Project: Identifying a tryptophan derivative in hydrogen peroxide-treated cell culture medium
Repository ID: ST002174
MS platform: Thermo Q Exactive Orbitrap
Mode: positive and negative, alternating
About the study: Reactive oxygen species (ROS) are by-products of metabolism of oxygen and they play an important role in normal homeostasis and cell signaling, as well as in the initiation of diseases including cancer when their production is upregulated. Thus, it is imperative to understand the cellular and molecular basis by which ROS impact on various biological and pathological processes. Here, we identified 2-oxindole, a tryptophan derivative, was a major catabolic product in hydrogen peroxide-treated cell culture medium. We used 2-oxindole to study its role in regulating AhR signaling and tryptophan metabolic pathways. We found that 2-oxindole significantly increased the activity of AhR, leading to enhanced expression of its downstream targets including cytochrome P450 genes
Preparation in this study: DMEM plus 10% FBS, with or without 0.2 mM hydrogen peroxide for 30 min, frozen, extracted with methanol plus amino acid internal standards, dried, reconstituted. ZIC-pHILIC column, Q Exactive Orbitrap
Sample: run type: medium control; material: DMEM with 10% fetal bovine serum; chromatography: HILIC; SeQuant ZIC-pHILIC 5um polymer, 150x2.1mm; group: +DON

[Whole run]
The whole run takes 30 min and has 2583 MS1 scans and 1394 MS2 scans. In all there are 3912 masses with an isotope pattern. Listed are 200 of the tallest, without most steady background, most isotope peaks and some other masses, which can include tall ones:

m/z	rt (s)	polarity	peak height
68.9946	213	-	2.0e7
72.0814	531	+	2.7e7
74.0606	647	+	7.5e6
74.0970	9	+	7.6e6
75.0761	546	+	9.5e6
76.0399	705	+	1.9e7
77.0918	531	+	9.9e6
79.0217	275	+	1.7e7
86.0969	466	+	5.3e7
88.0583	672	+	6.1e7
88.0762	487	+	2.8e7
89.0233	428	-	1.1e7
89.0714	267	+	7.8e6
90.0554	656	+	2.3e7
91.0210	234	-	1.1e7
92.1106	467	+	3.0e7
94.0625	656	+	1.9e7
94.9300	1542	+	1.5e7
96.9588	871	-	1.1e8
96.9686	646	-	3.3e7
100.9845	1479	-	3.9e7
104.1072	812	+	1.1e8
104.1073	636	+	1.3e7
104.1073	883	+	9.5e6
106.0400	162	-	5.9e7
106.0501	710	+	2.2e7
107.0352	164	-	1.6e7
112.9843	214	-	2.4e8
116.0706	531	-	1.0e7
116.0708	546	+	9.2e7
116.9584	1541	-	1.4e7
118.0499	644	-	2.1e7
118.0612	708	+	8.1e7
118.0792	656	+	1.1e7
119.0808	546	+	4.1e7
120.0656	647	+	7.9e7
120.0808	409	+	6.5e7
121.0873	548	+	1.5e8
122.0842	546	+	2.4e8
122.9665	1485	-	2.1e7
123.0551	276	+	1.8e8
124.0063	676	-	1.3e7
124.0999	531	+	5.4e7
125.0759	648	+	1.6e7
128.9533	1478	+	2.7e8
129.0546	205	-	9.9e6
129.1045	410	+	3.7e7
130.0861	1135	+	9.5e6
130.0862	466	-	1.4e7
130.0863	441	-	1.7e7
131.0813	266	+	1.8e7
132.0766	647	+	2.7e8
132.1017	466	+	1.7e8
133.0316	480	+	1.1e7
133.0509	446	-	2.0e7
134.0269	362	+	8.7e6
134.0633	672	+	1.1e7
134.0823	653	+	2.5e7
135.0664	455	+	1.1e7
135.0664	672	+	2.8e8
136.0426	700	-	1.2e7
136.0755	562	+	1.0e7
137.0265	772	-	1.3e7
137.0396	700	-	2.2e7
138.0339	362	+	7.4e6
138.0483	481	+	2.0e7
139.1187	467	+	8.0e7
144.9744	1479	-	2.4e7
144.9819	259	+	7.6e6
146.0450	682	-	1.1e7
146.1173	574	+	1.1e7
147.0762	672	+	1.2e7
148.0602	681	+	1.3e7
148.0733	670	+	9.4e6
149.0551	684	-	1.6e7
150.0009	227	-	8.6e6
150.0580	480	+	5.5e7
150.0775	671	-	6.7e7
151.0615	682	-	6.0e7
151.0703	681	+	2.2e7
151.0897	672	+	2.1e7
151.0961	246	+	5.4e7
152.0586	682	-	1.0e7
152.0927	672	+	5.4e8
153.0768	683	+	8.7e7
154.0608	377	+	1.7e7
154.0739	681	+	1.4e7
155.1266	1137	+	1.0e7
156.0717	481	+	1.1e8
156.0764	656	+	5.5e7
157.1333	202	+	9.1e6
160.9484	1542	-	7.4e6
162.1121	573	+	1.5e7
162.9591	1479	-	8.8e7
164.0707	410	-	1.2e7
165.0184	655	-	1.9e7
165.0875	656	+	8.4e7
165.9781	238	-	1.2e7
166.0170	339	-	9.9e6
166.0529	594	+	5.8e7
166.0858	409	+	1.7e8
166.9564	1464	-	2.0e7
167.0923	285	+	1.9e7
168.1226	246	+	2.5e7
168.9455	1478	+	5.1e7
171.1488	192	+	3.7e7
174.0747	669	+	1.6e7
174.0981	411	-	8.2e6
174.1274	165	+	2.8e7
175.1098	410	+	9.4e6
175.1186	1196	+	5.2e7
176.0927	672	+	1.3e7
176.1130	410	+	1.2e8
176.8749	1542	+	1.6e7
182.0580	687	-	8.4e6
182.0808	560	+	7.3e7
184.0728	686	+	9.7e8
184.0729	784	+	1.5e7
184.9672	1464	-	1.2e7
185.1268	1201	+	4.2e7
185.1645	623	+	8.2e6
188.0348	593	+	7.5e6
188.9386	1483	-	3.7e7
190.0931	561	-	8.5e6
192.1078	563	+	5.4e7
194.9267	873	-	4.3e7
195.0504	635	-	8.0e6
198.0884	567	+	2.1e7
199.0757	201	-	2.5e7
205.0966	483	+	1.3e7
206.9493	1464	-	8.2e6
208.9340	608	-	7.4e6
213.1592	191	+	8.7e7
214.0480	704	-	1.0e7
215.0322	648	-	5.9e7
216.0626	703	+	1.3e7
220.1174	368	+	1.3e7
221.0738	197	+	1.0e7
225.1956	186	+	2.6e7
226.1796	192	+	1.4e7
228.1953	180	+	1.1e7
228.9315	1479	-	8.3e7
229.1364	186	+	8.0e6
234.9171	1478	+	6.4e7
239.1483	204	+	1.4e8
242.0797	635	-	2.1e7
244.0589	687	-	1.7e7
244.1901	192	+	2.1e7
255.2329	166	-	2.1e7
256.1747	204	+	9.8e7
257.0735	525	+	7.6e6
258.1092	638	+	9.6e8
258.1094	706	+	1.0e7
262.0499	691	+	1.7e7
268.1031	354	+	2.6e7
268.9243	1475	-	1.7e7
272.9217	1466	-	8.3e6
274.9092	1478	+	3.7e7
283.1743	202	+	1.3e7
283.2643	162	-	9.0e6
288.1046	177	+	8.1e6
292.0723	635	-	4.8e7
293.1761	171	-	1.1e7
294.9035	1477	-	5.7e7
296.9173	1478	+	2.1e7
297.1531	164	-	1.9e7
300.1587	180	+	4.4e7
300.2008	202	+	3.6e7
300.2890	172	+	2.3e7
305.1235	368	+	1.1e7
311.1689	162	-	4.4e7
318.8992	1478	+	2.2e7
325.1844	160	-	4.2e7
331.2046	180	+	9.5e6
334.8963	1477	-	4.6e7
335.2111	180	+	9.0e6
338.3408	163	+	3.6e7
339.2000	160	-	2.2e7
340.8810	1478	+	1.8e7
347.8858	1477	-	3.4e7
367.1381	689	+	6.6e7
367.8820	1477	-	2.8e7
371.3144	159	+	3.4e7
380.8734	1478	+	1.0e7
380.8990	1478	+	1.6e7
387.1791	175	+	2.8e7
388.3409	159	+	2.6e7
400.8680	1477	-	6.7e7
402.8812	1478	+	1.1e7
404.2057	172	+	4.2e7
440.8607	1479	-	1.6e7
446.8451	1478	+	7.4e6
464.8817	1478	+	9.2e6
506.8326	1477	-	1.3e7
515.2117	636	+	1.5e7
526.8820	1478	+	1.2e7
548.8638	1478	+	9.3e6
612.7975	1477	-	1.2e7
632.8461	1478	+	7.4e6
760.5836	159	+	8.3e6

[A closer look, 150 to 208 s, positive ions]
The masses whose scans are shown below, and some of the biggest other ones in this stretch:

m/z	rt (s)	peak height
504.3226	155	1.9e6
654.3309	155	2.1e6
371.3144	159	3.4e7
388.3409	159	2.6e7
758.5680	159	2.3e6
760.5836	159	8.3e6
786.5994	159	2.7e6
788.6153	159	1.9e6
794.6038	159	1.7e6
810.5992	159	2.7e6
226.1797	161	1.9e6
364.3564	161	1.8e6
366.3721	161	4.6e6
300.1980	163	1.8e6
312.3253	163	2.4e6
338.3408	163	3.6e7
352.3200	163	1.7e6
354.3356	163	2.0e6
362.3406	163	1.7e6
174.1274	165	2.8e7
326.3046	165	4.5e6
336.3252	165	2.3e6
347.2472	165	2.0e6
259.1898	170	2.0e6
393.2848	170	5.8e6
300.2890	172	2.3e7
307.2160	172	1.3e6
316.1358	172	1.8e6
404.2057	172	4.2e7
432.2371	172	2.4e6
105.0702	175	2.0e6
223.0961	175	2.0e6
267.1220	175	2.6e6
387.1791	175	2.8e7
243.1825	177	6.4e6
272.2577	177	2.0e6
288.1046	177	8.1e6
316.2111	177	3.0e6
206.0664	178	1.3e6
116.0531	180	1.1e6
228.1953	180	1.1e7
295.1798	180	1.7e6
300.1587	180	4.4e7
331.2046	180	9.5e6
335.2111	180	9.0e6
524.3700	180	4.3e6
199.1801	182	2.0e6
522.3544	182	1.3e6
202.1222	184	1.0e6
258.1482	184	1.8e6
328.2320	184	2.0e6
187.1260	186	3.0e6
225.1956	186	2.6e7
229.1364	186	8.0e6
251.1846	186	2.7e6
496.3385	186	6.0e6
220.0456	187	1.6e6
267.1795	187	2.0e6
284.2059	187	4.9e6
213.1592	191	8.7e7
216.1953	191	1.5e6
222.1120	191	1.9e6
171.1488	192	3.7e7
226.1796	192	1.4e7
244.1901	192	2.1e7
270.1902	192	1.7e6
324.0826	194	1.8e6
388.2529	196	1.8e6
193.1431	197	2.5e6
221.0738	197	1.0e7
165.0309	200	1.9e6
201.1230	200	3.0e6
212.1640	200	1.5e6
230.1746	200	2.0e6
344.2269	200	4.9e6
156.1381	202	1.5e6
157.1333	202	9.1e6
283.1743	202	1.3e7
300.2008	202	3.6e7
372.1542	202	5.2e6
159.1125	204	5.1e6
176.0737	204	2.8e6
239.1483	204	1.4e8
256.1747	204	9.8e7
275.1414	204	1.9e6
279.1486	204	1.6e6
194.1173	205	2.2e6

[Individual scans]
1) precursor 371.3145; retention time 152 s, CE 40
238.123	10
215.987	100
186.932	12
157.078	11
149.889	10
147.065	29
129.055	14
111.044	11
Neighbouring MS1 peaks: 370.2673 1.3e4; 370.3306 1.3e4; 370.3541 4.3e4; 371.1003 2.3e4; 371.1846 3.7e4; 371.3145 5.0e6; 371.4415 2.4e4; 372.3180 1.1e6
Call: Best ion formula, uncertain: C22H43O4+. Much of the strong signal is not assigned to this ion.

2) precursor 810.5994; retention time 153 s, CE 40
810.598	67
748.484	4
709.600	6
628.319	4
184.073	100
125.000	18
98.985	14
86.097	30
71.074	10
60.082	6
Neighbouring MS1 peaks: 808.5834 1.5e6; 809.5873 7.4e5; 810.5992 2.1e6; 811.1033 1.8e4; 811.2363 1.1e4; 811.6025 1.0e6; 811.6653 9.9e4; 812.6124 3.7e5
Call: Fragments are those of a phosphatidylcholine. Mass fits PC 38:4, C46H84NO8P, as [M+H]+.
Assigned peaks: 60.082 = C3H10N+ | 86.097 = C5H12N+ | 98.985 = H4O4P+ | 125.000 = C2H6O4P+ | 184.073 = C5H15NO4P+ | 810.598 = precursor

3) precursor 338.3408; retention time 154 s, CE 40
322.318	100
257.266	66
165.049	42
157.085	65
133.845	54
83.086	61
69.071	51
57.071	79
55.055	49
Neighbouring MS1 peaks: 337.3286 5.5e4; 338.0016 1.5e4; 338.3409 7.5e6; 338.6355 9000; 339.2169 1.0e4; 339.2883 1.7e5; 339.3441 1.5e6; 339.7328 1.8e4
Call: Best ion formula, uncertain: C22H44NO+. Much of the strong signal is not assigned to this ion.

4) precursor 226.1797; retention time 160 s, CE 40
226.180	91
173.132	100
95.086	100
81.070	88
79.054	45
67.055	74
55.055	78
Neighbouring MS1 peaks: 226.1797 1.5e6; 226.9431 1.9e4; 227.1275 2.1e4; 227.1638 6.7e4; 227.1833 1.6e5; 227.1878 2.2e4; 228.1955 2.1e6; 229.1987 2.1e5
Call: The ion is C13H24NO2+. Confidence 0.98.
Assigned peaks: 55.055 = C4H7+ | 67.055 = C5H7+ | 79.054 = C6H7+ | 81.070 = C6H9+ | 95.086 = C7H11+ | 226.180 = precursor

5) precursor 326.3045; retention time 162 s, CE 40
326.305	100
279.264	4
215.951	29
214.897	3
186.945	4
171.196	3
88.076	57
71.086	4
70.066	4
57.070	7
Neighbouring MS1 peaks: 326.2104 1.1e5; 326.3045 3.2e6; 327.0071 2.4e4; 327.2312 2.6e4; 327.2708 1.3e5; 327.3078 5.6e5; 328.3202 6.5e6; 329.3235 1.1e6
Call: The ion is C20H40NO2+. Confidence 1.00.
Candidates for C20H39NO2 [M+H]+, with the chance of each: 1-morpholin-4-ylhexadecan-1-one, CCCCCCCCCCCCCCCC(=O)N1CCOCC1 0.14 | something else 0.86
Assigned peaks: 57.070 = C4H9+ | 70.066 = C4H8N+ | 71.086 = C5H11+ | 88.076 = C4H10NO+ | 326.305 = precursor

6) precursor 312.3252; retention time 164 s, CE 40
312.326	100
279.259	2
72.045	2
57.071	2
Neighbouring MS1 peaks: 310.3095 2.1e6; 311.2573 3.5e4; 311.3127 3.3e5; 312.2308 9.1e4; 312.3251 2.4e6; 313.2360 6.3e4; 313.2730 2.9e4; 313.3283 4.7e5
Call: The ion is C20H42NO+. Confidence 0.98.
Assigned peaks: 57.071 = C4H9+ | 72.045 = C3H6NO+ | 312.326 = precursor

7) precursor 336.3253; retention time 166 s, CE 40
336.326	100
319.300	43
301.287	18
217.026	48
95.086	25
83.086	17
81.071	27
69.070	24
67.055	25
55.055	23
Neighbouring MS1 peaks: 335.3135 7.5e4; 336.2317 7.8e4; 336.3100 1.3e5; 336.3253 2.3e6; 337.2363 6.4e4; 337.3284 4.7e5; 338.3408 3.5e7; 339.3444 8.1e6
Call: The ion is C22H42NO+. Confidence 0.99.
Assigned peaks: 55.055 = C4H7+ | 67.055 = C5H7+ | 69.070 = C5H9+ | 81.071 = C6H9+ | 83.086 = C6H11+ | 95.086 = C7H11+ | 336.326 = precursor

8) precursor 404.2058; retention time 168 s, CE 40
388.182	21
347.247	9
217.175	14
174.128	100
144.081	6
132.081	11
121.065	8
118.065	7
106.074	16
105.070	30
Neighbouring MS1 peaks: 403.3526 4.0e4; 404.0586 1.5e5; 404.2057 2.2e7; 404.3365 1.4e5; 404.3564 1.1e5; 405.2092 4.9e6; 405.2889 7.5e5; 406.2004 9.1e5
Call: The ion is C22H30NO6+. A better scan would help confirm this. Confidence 0.97.
Assigned peaks: 105.070 = C8H9+ | 121.065 = C8H9O+ | 174.128 = C12H16N+

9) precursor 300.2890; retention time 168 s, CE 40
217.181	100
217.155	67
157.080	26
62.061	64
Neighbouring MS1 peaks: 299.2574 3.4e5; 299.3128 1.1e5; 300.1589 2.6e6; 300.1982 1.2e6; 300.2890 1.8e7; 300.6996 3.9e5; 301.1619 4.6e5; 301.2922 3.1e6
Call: The ion is C18H38NO2+. Much of the strong signal is not assigned to this ion.

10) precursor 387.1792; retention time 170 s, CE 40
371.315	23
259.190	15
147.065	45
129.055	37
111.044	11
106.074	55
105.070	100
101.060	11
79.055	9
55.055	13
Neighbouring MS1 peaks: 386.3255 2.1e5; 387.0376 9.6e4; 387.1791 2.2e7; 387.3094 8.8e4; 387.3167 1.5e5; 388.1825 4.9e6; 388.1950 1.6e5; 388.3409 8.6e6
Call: Best ion formula, uncertain: C22H27O6+. Confidence 0.54.
Candidates for C22H26O6 [M+H]+, with the chance of each: Cc1ccc(C2OC3COC(c4ccc(C)cc4)OC3C(C(O)CO)O2)cc1 0.38 | something else 0.62
Assigned peaks: 55.055 = C4H7+ | 79.055 = C6H7+ | 101.060 = C5H9O2+ | 105.070 = C8H9+ | 111.044 = C6H7O2+ | 129.055 = C6H9O3+ | 147.065 = C6H11O4+

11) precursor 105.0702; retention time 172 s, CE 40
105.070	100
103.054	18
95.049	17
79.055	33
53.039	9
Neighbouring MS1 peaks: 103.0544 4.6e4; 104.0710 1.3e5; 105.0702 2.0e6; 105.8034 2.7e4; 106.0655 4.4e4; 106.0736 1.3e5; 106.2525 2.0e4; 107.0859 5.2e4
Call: Comes out with scan 8, which has this ion among its fragments, so it may be a piece formed before the scan. Without that clue: The ion is C8H9+. Confidence 1.00.
Assigned peaks: 53.039 = C4H5+ loss of C4H4 | 79.055 = C6H7+ loss of C2H2 | 105.070 = precursor

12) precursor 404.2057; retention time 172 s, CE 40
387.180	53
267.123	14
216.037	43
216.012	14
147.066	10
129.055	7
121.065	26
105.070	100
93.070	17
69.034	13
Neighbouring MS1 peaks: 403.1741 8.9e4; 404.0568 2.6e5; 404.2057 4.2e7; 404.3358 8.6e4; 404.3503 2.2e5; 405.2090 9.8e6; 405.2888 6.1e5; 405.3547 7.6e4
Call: Likely formula C22H26O6 ([M+NH4]+, ion C22H30NO6+). Confidence 0.95.
Candidates for C22H26O6 [M+NH4]+, with the chance of each: Cc1ccc(C2OC3COC(c4ccc(C)cc4)OC3C(C(O)CO)O2)cc1 0.47 | Cc1cccc(C2OC3COC(c4cccc(C)c4)OC3C(C(O)CO)O2)c1 0.06 | Cc1ccccc1C1OC2COC(c3ccccc3C)OC2C(C(O)CO)O1 0.05 | Cc1ccc(C2OCC(C3OC(c4ccc(C)cc4)OC3C(O)CO)O2)cc1 0.04 | something else 0.38
Assigned peaks: 69.034 = C4H5O+ | 93.070 = C7H9+ | 105.070 = C8H9+ | 121.065 = C8H9O+ | 129.055 = C6H9O3+ | 147.066 = C6H11O4+ | 267.123 = C14H19O5+

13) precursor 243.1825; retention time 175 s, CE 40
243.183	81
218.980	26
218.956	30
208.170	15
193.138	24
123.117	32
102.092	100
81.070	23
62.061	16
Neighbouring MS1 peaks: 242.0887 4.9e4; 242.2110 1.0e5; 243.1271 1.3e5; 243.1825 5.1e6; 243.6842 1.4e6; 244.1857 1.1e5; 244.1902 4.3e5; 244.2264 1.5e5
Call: Likely multiply charged ion. This ion alone may not settle the call. Confidence 0.90.

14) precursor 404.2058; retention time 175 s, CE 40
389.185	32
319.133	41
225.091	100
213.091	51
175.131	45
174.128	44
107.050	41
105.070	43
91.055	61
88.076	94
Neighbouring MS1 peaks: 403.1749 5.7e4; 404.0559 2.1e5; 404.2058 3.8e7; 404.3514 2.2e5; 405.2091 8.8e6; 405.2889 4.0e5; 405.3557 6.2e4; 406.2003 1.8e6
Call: The ion is C22H30NO6+. A better scan would help confirm this. Confidence 0.98.
Assigned peaks: 91.055 = C7H7+ | 105.070 = C8H9+ | 107.050 = C7H7O+ | 174.128 = C12H16N+ | 225.091 = C15H13O2+ | 319.133 = C21H19O3+ | 389.185 = C21H27NO6+•

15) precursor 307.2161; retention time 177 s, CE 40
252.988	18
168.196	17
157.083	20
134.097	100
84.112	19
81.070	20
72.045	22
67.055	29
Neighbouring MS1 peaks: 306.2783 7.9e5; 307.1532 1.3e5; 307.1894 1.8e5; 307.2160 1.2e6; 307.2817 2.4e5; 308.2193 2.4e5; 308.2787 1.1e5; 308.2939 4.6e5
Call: Best ion formula, uncertain: C21H27N2+. Confidence 0.71.
Assigned peaks: 67.055 = C5H7+ | 81.070 = C6H9+ | 134.097 = C9H12N+

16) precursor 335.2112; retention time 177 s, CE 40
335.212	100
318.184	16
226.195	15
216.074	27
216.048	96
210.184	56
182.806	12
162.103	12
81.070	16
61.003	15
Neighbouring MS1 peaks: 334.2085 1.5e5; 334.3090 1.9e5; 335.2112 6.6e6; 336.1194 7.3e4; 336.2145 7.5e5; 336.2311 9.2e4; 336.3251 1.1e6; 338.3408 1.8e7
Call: Unassigned.

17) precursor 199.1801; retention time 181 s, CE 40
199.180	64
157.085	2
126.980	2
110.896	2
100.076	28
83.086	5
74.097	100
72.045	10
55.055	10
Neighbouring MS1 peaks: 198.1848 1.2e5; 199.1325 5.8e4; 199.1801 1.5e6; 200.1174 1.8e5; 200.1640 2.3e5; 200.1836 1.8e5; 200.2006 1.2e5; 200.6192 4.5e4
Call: Likely formula C11H22N2O ([M+H]+, ion C11H23N2O+). Confidence 0.96. Class: Organic carbonic acids and derivatives.
Candidates for C11H22N2O [M+H]+, with the chance of each: 3-cyclohexyl-1,1-diethylurea, CCN(CC)C(=O)NC1CCCCC1 0.20 | something else 0.80
Assigned peaks: 55.055 = C4H7+ | 72.045 = C3H6NO+ | 74.097 = C4H12N+ | 83.086 = C6H11+ | 100.076 = C5H10NO+ loss of C6H13N | 199.180 = precursor

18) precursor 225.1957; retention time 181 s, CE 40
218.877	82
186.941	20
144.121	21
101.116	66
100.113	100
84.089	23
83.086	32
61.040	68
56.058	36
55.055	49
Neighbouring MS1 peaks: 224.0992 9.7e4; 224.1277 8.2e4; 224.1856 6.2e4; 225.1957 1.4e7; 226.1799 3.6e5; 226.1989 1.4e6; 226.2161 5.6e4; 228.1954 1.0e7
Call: [M+H]+ of C13H24N2O; best candidate, uncertain: Dicyclohexylurea, O=C(NC1CCCCC1)NC1CCCCC1. Much of the strong signal is not assigned to this ion.

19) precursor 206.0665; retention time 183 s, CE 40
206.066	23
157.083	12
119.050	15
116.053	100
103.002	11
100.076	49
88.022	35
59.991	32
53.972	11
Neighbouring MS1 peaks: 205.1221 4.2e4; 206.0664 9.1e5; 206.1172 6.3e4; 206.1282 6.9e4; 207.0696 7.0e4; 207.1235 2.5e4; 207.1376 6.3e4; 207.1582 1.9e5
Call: Likely formula C8H15NOS2 ([M+H]+, ion C8H16NOS2+). Confidence 0.94.
Candidates for C8H15NOS2 [M+H]+, with the chance of each: oxiran-2-ylmethyl N,N-diethylcarbamodithioate, CCN(CC)C(=S)SCC1CO1 0.17 | 2-oxopropyl N,N-diethylcarbamodithioate, CCN(CC)C(=S)SCC(C)=O 0.09 | something else 0.74
Assigned peaks: 59.991 = CH2NS+ | 88.022 = C3H6NS+ | 100.076 = C5H10NO+ | 116.053 = C5H10NS+ loss of C3H6OS | 206.066 = precursor

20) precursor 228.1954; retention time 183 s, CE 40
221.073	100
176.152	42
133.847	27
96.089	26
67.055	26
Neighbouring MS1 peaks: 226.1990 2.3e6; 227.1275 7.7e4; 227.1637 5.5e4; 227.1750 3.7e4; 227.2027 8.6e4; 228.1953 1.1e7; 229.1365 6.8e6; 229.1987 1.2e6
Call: The ion is C13H26NO2+. Much of the strong signal is not assigned to this ion.

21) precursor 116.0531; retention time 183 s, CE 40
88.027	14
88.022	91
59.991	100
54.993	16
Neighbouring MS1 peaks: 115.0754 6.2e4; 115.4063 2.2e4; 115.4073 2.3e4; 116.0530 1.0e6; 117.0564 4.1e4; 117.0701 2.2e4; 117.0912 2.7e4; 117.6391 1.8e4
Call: Comes out with scan 19, which has this ion among its fragments, so it may be a piece formed before the scan. Going by this scan only: Best ion formula, uncertain: C5H10NS+. Confidence 0.54.
Assigned peaks: 59.991 = CH2NS+ loss of C4H8 | 88.022 = C3H6NS+ loss of C2H4

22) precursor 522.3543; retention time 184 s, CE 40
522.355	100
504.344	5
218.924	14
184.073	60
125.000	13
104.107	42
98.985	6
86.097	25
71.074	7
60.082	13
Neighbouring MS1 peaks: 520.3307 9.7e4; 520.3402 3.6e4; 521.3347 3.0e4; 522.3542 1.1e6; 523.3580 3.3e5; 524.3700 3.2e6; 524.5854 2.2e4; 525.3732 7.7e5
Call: Lipid: LPC 18:1 (C26H52NO7P, [M+H]+). Double-bond position and branching are not determined.
Assigned peaks: 60.082 = C3H10N+ | 86.097 = C5H12N+ | 98.985 = H4O4P+ | 104.107 = C5H14NO+ | 125.000 = C2H6O4P+ | 522.355 = precursor

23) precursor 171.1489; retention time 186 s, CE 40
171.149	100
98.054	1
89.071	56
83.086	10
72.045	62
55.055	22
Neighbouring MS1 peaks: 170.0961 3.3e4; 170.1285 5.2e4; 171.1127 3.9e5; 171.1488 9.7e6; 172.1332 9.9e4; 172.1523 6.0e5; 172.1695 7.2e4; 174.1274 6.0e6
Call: Likely formula C9H18N2O ([M+H]+, ion C9H19N2O+). Confidence 0.89.
Candidates for C9H18N2O [M+H]+, with the chance of each: 3-Cyclohexyl-1,1-dimethylurea, CN(C)C(=O)NC1CCCCC1 0.15 | something else 0.85
Assigned peaks: 55.055 = C4H7+ | 72.045 = C3H6NO+ loss of C6H13N | 83.086 = C6H11+ loss of C3H8N2O | 89.071 = C3H9N2O+ loss of C6H10 | 171.149 = precursor

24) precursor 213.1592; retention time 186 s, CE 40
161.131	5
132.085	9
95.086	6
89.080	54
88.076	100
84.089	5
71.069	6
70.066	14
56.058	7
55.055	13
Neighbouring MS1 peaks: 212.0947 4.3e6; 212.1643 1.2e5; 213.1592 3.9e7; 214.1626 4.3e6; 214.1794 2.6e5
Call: Likely formula C11H20N2O2 ([M+H]+, ion C11H21N2O2+). Confidence 0.79.
Assigned peaks: 55.055 = C4H7+ | 70.066 = C4H8N+ | 88.076 = C4H10NO+ | 95.086 = C7H11+

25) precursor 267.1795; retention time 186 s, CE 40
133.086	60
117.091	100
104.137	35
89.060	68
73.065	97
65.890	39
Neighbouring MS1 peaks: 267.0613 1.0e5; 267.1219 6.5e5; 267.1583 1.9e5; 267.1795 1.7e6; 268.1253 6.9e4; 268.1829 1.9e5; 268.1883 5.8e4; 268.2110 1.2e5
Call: Likely formula C12H26O6 ([M+H]+, ion C12H27O6+). Confidence 0.99. Class: Organooxygen compounds.
Candidates for C12H26O6 [M+H]+, with the chance of each: 3,6,9,12,15-Pentaoxaheptadecan-1-ol, CCOCCOCCOCCOCCOCCO 0.43 | something else 0.57
Assigned peaks: 73.065 = C4H9O+ | 89.060 = C4H9O2+ | 117.091 = C6H13O2+ | 133.086 = C6H13O3+

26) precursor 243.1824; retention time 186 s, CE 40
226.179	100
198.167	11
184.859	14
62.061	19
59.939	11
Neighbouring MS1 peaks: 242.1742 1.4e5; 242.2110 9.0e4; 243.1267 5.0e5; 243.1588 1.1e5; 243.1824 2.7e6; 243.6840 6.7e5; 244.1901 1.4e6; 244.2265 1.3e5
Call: Likely multiply charged ion. This ion alone may not settle the call. Confidence 0.90.

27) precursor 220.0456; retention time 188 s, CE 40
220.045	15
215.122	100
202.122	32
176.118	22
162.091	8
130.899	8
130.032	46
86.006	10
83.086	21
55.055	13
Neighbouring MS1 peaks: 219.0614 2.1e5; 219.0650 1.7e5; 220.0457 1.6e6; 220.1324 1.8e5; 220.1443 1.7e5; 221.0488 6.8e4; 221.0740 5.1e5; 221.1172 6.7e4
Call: Not annotated.

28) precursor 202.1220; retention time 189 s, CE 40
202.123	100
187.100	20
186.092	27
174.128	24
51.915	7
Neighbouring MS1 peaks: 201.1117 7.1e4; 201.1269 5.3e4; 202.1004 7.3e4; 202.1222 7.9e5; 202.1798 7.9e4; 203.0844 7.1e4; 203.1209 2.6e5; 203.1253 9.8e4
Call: The ion is C13H16NO+. Confidence 0.99.
Assigned peaks: 174.128 = C12H16N+ loss of CO | 186.092 = C12H12NO+ loss of CH4 | 187.100 = C12H13NO+• | 202.123 = precursor

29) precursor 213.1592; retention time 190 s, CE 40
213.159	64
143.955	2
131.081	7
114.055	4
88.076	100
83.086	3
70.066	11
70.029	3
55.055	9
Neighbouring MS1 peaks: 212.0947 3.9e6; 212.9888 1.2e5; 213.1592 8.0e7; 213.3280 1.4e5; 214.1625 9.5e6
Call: The ion is C11H21N2O2+. Confidence 1.00. Class: Oxazinanes.
Assigned peaks: 55.055 = C4H7+ | 70.066 = C4H8N+ | 88.076 = C4H10NO+ | 131.081 = C5H11N2O2+ loss of C6H10 | 213.159 = precursor

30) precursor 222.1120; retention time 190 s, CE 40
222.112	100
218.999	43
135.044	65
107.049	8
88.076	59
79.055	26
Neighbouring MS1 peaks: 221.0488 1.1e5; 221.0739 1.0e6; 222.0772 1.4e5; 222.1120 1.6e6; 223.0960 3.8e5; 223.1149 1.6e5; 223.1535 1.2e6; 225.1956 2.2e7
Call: Likely formula C12H15NO3 ([M+H]+, ion C12H16NO3+). Confidence 0.96.
Candidates for C12H15NO3 [M+H]+, with the chance of each: 2-morpholin-4-yl-2-phenylacetic acid, O=C(O)C(c1ccccc1)N1CCOCC1 0.30 | something else 0.70
Assigned peaks: 79.055 = C6H7+ | 88.076 = C4H10NO+ | 107.049 = C7H7O+ | 135.044 = C8H7O2+ loss of C4H9NO | 222.112 = precursor

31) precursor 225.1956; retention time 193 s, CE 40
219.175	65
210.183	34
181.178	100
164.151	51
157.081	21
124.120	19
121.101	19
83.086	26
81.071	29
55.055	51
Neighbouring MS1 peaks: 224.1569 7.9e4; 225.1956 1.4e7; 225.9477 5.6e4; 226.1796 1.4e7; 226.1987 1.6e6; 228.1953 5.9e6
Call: The ion is C13H25N2O+. A better scan would help confirm this. Much of the strong signal is not assigned to this ion.

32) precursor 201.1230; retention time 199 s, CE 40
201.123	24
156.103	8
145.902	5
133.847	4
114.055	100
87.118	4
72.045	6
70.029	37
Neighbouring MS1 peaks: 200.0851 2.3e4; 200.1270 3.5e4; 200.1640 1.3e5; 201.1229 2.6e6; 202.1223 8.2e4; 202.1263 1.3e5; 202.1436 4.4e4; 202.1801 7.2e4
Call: The ion is C9H17N2O3+. Confidence 0.95. Class: Oxazinanes.
Assigned peaks: 70.029 = C3H4NO+ | 72.045 = C3H6NO+ | 114.055 = C5H8NO2+ loss of C4H9NO | 156.103 = C8H14NO2+ loss of CH3NO | 201.123 = precursor

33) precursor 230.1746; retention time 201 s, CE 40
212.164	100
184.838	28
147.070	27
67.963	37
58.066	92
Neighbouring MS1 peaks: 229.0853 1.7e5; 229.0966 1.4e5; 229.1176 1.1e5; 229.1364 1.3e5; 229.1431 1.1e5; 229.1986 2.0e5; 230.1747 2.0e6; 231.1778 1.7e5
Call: The ion is C12H24NO3+.

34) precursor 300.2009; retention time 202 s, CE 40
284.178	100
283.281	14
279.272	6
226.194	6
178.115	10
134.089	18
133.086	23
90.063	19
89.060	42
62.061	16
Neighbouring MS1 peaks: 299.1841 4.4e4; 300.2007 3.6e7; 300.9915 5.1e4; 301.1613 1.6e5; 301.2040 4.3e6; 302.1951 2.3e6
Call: The ion is C12H30NO7+. Much of the strong signal is not assigned to this ion.

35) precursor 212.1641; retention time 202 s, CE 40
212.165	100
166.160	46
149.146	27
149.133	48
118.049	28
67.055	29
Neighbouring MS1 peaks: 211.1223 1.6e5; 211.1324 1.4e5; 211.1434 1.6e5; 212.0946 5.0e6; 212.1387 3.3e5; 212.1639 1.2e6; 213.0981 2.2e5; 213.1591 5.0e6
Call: The ion is C12H22NO2+. Confidence 0.99. Class: Carboxylic acids and derivatives.
Assigned peaks: 67.055 = C5H7+ | 149.133 = C11H17+ loss of CH5NO2 | 166.160 = C11H20N+ loss of CH2O2 | 212.165 = precursor

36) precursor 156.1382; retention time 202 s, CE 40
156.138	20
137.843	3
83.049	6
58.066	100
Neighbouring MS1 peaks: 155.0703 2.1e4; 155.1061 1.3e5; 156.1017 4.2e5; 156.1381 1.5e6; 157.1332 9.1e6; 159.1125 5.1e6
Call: The ion is C9H18NO+. Confidence 0.99.
Candidates for C9H17NO [M+H]+, with the chance of each: Triacetonamine, CC1(C)CC(=O)CC(C)(C)N1 0.18 | something else 0.82
Assigned peaks: 58.066 = C3H8N+ loss of C6H10O | 83.049 = C5H7O+ loss of C4H11N | 156.138 = precursor

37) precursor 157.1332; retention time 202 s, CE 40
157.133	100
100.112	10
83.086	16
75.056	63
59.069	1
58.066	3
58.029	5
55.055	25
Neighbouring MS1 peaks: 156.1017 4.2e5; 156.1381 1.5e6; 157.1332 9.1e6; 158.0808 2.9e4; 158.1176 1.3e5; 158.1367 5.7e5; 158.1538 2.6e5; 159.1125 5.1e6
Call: Likely formula C8H16N2O ([M+H]+, ion C8H17N2O+). Confidence 0.94.
Candidates for C8H16N2O [M+H]+, with the chance of each: 1-cyclohexyl-3-methylurea, CNC(=O)NC1CCCCC1 0.36 | something else 0.64
Assigned peaks: 55.055 = C4H7+ | 58.029 = C2H4NO+ loss of C6H13N | 58.066 = C3H8N+ loss of C5H9NO | 75.056 = C2H7N2O+ loss of C6H10 | 83.086 = C6H11+ loss of C2H6N2O | 100.112 = C6H14N+ loss of C2H3NO | 157.133 = precursor

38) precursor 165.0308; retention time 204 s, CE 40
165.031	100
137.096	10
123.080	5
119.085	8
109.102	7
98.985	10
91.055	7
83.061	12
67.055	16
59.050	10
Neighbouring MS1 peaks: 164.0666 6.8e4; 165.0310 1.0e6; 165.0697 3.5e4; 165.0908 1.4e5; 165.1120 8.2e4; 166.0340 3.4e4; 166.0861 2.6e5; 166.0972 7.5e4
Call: Best ion formula, uncertain: C5H10O4P+.

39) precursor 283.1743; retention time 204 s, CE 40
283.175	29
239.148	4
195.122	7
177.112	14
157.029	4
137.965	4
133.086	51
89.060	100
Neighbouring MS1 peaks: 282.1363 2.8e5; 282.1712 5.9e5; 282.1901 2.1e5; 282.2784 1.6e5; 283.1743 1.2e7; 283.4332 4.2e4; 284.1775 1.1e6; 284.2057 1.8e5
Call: [M+H]+, C12H26O7, C(COCCOCCOCCOCCO)OCCO, Hexaethylene glycol [level 2]. Belongs to Organic oxygen compounds > Organooxygen compounds.
Assigned peaks: 89.060 = C4H9O2+ from *CCOCCO | 133.086 = C6H13O3+ from *CCOCCOCCO | 283.175 = precursor

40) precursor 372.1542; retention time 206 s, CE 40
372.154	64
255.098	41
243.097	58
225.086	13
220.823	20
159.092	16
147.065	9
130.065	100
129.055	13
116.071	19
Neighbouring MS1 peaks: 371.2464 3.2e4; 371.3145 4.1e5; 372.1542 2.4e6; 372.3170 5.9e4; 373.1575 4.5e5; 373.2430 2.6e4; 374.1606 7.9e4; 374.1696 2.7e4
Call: Unassigned.

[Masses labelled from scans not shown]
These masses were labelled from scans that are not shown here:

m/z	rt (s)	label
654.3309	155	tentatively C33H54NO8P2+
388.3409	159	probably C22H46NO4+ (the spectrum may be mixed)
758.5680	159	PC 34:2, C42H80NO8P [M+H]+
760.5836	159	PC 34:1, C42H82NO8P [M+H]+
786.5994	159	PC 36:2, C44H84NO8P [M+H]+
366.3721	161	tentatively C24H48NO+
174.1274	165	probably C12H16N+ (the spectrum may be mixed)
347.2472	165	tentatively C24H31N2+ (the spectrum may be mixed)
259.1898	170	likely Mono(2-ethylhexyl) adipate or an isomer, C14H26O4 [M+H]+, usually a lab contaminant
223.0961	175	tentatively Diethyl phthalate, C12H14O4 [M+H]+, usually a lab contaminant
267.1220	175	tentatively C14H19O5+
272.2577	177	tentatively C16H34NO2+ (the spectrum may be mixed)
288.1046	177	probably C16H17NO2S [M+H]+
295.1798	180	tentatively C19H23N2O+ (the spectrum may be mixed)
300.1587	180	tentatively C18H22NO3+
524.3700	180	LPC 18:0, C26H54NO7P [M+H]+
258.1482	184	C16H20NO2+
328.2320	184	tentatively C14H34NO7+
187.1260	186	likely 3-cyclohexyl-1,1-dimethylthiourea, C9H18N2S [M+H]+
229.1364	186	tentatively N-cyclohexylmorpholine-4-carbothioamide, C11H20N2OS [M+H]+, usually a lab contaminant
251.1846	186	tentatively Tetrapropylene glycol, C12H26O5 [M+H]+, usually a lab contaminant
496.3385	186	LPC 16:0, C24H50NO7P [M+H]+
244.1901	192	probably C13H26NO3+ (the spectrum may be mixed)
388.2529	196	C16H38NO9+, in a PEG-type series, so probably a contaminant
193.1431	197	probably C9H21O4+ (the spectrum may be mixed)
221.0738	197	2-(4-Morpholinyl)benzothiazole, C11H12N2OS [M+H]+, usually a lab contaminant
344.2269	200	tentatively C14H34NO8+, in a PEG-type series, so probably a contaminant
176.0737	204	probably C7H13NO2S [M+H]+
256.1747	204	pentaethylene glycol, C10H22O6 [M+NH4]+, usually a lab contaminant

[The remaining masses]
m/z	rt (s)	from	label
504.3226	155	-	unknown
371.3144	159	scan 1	tentatively C22H43O4+ (the spectrum may be mixed)
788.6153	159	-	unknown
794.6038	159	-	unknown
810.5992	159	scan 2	PC 38:4, C46H84NO8P [M+H]+
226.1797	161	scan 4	C13H24NO2+
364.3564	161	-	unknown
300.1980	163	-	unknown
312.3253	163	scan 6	C20H42NO+
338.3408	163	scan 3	tentatively C22H44NO+ (the spectrum may be mixed)
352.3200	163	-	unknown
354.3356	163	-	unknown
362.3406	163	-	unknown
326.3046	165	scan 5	C20H40NO2+
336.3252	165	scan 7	C22H42NO+
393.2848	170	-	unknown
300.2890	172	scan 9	probably C18H38NO2+ (the spectrum may be mixed)
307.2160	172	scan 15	tentatively C21H27N2+
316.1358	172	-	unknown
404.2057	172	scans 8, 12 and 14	probably C22H26O6 [M+NH4]+
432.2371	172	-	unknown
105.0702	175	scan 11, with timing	C8H9+, probably an in-source fragment of the molecule that gives 404.2057 (C22H26O6)
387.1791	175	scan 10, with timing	probably [M+H]+ of the molecule that gives 404.2057 (C22H26O6)
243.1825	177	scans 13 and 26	probably a multiply charged ion
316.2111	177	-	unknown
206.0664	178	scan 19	probably C8H15NOS2 [M+H]+
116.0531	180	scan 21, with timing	C5H10NS+, probably an in-source fragment of the molecule that gives 206.0664 (C8H15NOS2)
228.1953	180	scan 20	probably C13H26NO2+ (the spectrum may be mixed)
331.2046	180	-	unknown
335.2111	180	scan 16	unknown
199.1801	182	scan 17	probably C11H22N2O [M+H]+
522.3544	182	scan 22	LPC 18:1, C26H52NO7P [M+H]+
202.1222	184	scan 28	C13H16NO+
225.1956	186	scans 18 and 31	tentatively Dicyclohexylurea, C13H24N2O [M+H]+ (the spectrum may be mixed), usually a lab contaminant
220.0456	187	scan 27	unknown
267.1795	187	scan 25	probably C12H26O6 [M+H]+
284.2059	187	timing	probably [M+NH4]+ of the molecule that gives 267.1795 (C12H26O6)
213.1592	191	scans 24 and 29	probably C11H20N2O2 [M+H]+
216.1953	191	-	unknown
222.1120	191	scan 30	probably C12H15NO3 [M+H]+
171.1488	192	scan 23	probably C9H18N2O [M+H]+
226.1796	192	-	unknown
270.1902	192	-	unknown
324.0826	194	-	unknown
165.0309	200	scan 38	tentatively C5H10O4P+
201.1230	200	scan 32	C9H17N2O3+
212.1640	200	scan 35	C12H22NO2+
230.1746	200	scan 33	probably C12H24NO3+
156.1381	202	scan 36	C9H18NO+
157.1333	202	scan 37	probably C8H16N2O [M+H]+
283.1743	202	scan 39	putatively Hexaethylene glycol, C12H26O7 [M+H]+, usually a lab contaminant
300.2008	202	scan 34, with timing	probably [M+NH4]+ of the molecule that gives 283.1743 (putatively Hexaethylene glycol), usually a lab contaminant
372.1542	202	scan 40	unknown
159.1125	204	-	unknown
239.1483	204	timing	probably [M+H]+ of the molecule that gives 256.1747 (pentaethylene glycol), usually a lab contaminant
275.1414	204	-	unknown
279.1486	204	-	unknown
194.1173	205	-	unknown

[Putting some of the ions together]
- At 172 s, 3 masses probably come from one molecule, C22H26O6: 404.2057 [M+NH4]+, 387.1791 [M+H]+ and 105.0702 fragment.
- At 178 s, 2 masses probably come from one molecule, C8H15NOS2: 206.0664 [M+H]+ and 116.0531 fragment.
- At 187 s, 2 masses probably come from one molecule, C12H26O6: 267.1795 [M+H]+ and 284.2059 [M+NH4]+.
- At 202 s, 2 masses probably come from one molecule, putatively Hexaethylene glycol (C12H26O7), usually a lab contaminant: 283.1743 [M+H]+ and 300.2008 [M+NH4]+.
- At 204 s, 2 masses probably come from one molecule, pentaethylene glycol (C10H22O6), usually a lab contaminant: 256.1747 [M+NH4]+ and 239.1483 [M+H]+.